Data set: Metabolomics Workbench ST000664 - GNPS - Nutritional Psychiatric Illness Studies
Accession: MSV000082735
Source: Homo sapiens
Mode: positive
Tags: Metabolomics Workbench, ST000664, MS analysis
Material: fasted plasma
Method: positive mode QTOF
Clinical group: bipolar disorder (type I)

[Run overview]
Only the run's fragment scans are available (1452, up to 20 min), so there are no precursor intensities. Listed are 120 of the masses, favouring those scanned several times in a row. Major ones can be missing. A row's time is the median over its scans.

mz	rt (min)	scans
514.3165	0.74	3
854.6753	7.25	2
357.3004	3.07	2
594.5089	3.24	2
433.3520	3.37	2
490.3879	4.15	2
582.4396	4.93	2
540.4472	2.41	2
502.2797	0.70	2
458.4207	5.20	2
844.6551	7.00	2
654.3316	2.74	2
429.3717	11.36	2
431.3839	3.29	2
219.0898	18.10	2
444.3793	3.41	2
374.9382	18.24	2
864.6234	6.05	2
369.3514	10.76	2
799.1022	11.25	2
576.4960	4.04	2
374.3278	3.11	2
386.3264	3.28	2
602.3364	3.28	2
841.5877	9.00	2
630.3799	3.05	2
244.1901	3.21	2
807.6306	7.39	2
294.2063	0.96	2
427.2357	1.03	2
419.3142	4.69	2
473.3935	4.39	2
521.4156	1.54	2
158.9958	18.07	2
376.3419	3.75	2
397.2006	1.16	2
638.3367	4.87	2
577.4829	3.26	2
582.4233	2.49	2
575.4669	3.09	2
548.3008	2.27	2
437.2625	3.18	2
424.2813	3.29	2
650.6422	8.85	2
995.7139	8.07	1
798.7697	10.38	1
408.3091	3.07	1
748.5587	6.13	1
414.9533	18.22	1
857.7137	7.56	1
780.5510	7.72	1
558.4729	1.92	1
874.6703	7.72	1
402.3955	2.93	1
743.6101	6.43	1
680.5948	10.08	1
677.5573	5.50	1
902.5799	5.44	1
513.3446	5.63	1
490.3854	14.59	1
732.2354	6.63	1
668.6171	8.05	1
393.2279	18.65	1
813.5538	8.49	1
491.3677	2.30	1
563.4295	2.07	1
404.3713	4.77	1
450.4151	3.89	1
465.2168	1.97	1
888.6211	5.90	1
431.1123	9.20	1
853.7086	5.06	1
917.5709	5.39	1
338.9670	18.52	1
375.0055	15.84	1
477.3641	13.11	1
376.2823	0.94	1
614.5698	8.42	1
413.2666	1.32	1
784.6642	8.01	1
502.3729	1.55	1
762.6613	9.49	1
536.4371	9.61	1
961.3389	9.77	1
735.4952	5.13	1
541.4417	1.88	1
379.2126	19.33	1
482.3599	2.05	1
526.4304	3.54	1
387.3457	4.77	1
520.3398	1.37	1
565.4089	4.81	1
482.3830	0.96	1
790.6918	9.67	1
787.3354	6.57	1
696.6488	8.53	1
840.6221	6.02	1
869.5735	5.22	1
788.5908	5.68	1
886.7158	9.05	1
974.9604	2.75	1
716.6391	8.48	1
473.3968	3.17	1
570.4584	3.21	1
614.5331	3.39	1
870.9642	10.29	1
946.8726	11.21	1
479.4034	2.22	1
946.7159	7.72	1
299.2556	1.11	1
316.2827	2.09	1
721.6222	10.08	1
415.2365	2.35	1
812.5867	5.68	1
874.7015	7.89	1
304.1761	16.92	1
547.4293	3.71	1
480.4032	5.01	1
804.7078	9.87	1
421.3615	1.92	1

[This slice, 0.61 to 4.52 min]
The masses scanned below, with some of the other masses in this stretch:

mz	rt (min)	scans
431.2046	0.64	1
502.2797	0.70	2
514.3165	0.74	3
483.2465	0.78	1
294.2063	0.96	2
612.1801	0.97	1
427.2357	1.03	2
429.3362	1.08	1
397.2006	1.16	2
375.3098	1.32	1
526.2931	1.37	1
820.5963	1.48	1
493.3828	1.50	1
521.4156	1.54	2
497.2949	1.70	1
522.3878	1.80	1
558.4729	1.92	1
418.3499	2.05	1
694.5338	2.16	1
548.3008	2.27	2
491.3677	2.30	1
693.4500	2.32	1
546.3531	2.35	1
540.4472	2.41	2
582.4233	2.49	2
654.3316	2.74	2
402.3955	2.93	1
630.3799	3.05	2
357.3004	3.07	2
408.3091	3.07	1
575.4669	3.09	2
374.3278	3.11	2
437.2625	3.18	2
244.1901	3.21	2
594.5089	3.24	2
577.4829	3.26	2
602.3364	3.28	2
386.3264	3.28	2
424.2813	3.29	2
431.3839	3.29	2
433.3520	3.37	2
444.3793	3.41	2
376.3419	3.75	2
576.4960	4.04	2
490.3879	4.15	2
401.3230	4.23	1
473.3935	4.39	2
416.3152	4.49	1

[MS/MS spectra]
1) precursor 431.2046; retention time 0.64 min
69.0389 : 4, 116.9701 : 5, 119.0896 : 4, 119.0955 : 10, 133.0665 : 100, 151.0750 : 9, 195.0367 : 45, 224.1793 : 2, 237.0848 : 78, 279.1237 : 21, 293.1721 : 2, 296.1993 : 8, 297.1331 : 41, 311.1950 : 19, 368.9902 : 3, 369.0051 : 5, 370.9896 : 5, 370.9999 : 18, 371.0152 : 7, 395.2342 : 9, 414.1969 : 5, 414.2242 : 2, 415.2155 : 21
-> The ion is C24H31O7+. A better scan would help confirm this. Some main peaks are unassigned, so the spectrum may be mixed.

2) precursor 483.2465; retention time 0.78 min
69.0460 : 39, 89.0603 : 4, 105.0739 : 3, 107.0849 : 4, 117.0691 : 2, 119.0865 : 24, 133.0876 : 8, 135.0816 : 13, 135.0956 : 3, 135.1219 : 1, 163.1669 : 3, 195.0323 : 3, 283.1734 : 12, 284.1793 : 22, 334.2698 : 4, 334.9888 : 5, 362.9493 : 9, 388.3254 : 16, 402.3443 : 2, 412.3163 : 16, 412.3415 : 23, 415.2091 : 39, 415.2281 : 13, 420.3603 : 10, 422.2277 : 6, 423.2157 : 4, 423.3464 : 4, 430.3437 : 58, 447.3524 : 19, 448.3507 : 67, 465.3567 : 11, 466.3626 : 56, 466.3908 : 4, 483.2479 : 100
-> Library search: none. Formula: undetermined. Small ions: 135.0816 C9H11O+, 119.0865 C9H11+, 107.0849 C8H11+, 89.0603 C4H9O2+.

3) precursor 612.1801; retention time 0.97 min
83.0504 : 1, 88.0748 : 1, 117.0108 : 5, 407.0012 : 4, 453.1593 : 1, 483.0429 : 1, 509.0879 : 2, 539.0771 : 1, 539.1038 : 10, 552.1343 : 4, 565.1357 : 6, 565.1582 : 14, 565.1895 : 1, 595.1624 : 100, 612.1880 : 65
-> C27H26F3N9O3P+ fits the precursor's mass; [M+H]+ of C27H25F3N9O3P. Structure not assigned.
Peaks:
612.1880 = C27H26F3N9O3P+ (precursor)
595.1624 = C27H23F3N8O3P+ (loss of NH3)

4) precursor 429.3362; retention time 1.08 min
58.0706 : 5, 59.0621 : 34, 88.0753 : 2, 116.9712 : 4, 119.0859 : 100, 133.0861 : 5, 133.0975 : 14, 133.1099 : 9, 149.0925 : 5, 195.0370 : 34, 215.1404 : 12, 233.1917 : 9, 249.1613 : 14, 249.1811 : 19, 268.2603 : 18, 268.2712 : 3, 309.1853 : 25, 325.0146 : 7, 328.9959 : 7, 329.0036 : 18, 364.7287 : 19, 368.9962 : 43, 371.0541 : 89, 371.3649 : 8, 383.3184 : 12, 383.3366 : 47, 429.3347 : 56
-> The ion is C28H45O3+.

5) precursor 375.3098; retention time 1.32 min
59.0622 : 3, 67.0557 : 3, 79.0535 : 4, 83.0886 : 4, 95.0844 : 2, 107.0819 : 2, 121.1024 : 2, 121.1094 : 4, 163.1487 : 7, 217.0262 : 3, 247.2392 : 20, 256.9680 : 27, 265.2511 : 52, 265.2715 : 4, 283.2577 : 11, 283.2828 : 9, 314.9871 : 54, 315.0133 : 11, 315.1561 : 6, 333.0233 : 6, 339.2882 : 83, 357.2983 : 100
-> The ion is C21H43O5+. Another ion of the same compound would help confirm this. Estimated probability 0.93.
Peaks:
357.2983 = C21H41O4+ (loss of H2O)
339.2882 = C21H39O3+ (loss of 2 H2O)
163.1487 = C12H19+

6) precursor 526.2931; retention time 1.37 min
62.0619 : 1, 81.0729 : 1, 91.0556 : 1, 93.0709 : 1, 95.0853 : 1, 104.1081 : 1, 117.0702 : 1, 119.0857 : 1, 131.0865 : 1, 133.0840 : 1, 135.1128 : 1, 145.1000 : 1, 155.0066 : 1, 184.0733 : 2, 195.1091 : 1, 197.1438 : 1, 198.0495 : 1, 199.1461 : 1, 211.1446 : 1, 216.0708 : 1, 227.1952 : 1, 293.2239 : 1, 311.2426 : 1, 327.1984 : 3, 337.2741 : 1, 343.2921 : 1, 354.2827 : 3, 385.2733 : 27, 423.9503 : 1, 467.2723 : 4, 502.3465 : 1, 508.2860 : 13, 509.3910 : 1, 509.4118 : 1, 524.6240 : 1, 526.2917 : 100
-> The ion is C27H45NO7P+. Estimated probability 1.00. Class: Glycerophospholipids.
Peaks:
526.2917 = C27H45NO7P+ (precursor)
508.2860 = C27H43NO6P+ (loss of H2O)
385.2733 = C25H37O3+ (loss of C2H8NO4P)
337.2741 = C21H37O3+ (loss of C6H8NO4P)
184.0733 = C5H15NO4P+

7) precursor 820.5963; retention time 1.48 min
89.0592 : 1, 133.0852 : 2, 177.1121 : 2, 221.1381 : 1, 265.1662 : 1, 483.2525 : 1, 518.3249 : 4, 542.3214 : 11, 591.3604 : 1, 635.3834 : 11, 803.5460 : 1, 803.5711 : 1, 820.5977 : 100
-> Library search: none. Formula: undetermined. Neutral losses: NH3 to 803.5711. Small ions: 89.0592 C4H9O2+.

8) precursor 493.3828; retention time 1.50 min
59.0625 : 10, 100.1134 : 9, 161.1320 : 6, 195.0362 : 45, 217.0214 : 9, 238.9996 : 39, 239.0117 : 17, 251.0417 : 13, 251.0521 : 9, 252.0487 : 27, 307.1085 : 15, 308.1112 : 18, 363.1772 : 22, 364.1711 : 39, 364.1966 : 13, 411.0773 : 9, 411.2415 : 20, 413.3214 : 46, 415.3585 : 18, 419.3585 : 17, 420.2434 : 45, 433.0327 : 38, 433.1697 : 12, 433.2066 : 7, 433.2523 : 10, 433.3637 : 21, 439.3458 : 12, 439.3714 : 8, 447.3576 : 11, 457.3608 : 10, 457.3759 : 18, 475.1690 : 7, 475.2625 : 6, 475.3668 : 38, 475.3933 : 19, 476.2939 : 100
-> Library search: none. Formula: undetermined. Neutral losses: C2H4O2 to 433.3637. Small ions: 161.1320 C12H17+.

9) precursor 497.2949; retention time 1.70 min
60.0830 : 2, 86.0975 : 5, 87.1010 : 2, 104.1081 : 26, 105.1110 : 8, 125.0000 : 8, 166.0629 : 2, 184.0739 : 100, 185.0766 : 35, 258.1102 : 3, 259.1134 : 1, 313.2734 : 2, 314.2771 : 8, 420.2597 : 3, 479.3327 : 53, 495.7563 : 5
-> Ion formula probably C22H46N2O8P+. Estimated probability 0.53. Class: Glycerophospholipids.
Peaks:
184.0739 = C5H15NO4P+
125.0000 = C2H6O4P+
104.1081 = C5H14NO+
86.0975 = C5H12N+

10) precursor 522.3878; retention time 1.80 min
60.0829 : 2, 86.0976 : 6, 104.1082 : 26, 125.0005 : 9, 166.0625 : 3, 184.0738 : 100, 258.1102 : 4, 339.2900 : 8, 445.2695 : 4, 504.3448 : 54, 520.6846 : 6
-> A weak lead: LPC O-19:1, C27H56NO6P, [M+H]+. Estimated probability 0.72.
Peaks:
339.2900 = C21H39O3+
258.1102 = C8H21NO6P+
184.0738 = C5H15NO4P+
125.0005 = C2H6O4P+
104.1082 = C5H14NO+
86.0976 = C5H12N+

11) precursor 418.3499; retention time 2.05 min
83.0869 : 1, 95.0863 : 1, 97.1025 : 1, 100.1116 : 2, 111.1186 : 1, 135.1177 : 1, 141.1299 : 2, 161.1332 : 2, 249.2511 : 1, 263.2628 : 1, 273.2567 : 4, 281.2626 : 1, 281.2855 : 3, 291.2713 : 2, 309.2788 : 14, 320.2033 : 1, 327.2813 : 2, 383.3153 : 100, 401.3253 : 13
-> Level 4: C23H44O5 | [M+NH4]+.
Peaks:
401.3253 = C23H45O5+ (loss of NH3)
383.3153 = C23H43O4+ (loss of H2O + NH3)
309.2788 = C20H37O2+
273.2567 = C20H33+

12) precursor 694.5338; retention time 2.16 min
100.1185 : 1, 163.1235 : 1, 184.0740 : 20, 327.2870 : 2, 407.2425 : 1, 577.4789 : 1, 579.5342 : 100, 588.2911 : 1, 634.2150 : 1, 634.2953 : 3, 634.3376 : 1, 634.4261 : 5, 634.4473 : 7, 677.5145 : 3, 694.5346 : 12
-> Ion formula probably C37H77NO8P+.

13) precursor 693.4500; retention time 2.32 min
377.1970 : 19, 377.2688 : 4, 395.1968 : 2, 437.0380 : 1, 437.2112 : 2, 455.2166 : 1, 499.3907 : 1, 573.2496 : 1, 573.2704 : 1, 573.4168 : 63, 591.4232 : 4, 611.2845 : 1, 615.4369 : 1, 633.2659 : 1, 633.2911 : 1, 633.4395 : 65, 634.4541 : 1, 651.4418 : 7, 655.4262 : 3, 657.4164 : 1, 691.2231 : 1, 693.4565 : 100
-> Ion formula probably C34H70KO11+. Another ion of the same compound would help confirm this.

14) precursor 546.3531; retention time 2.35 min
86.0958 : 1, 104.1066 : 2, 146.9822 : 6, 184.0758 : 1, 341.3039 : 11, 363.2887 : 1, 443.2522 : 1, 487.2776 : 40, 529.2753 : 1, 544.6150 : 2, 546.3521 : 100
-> Lipid LPC 18:0 (C26H54NO7P, [M+Na]+), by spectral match.
Peaks:
546.3521 = C26H54NNaO7P+ (precursor)
487.2776 = C23H45NaO7P+ (loss of C3H9N)
443.2522 = C21H41NaO6P+ (loss of C5H13NO)
341.3039 = C21H41O3+
184.0758 = C12H10NO+
146.9822 = C2H5NaO4P+
104.1066 = C5H14NO+

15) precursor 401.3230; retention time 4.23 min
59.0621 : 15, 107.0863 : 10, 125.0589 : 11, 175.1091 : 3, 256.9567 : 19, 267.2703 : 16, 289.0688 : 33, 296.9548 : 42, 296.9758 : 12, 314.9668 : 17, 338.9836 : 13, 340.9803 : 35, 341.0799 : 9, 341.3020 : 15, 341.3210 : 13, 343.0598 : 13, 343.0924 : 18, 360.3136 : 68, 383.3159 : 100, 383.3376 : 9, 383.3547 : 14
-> Ion formula probably C23H45O5+. A better scan would help confirm this.

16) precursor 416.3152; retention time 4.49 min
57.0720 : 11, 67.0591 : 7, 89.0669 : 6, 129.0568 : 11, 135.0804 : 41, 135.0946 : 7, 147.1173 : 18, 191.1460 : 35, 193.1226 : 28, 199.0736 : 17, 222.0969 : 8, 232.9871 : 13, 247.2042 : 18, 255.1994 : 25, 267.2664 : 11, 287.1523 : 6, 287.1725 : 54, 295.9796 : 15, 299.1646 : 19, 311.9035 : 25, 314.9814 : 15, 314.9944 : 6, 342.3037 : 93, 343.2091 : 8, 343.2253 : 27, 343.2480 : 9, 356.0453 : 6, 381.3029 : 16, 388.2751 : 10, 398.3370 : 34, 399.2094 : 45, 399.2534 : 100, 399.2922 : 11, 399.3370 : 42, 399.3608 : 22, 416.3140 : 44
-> Ion formula probably C26H42NO3+.

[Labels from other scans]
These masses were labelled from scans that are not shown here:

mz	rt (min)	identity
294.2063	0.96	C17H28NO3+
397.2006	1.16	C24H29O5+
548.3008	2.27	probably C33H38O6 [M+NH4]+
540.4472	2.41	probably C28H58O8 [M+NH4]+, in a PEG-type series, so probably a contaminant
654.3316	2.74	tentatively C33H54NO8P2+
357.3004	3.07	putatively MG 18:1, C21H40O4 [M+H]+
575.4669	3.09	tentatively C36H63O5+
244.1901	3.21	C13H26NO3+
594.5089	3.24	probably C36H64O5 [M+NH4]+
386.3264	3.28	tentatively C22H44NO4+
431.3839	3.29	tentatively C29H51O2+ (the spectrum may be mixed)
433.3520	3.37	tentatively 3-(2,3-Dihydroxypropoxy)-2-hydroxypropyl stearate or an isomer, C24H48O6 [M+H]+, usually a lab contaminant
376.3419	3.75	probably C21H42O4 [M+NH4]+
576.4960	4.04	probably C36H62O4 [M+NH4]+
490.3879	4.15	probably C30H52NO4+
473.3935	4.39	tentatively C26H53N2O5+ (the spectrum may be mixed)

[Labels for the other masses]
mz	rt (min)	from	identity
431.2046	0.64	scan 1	probably C24H31O7+ (the spectrum may be mixed)
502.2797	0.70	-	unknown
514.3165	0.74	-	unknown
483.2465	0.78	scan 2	unknown
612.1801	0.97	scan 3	probably C27H25F3N9O3P [M+H]+
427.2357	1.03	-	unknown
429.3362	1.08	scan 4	probably C28H45O3+
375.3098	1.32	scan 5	probably C21H43O5+
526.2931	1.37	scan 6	C27H45NO7P+
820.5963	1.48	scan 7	unknown
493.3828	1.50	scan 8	unknown
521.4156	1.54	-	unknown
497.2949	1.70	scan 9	tentatively C22H46N2O8P+
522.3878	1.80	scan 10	tentatively LPC O-19:1, C27H56NO6P [M+H]+
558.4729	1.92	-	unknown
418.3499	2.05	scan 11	probably C23H44O5 [M+NH4]+
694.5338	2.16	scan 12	tentatively C37H77NO8P+
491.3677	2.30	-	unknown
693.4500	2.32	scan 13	tentatively C34H70KO11+
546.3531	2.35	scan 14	putatively LPC 18:0, C26H54NO7P [M+Na]+
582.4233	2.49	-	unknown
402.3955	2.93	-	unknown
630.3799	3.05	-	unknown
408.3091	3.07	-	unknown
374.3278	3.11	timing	probably [M+NH4]+ of the molecule that gives 357.3004 (putatively MG 18:1)
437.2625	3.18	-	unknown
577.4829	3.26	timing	probably [M+H]+ of the molecule that gives 594.5089 (C36H64O5)
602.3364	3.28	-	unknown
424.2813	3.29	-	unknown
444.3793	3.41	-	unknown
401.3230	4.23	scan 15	tentatively C23H45O5+
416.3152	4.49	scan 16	tentatively C26H42NO3+

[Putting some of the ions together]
- At 3.07 min, 2 masses probably come from one molecule, putatively MG 18:1 (C21H40O4): 357.3004 [M+H]+ and 374.3278 [M+NH4]+.
- At 3.24 min, 2 masses probably come from one molecule, C36H64O5: 594.5089 [M+NH4]+ and 577.4829 [M+H]+.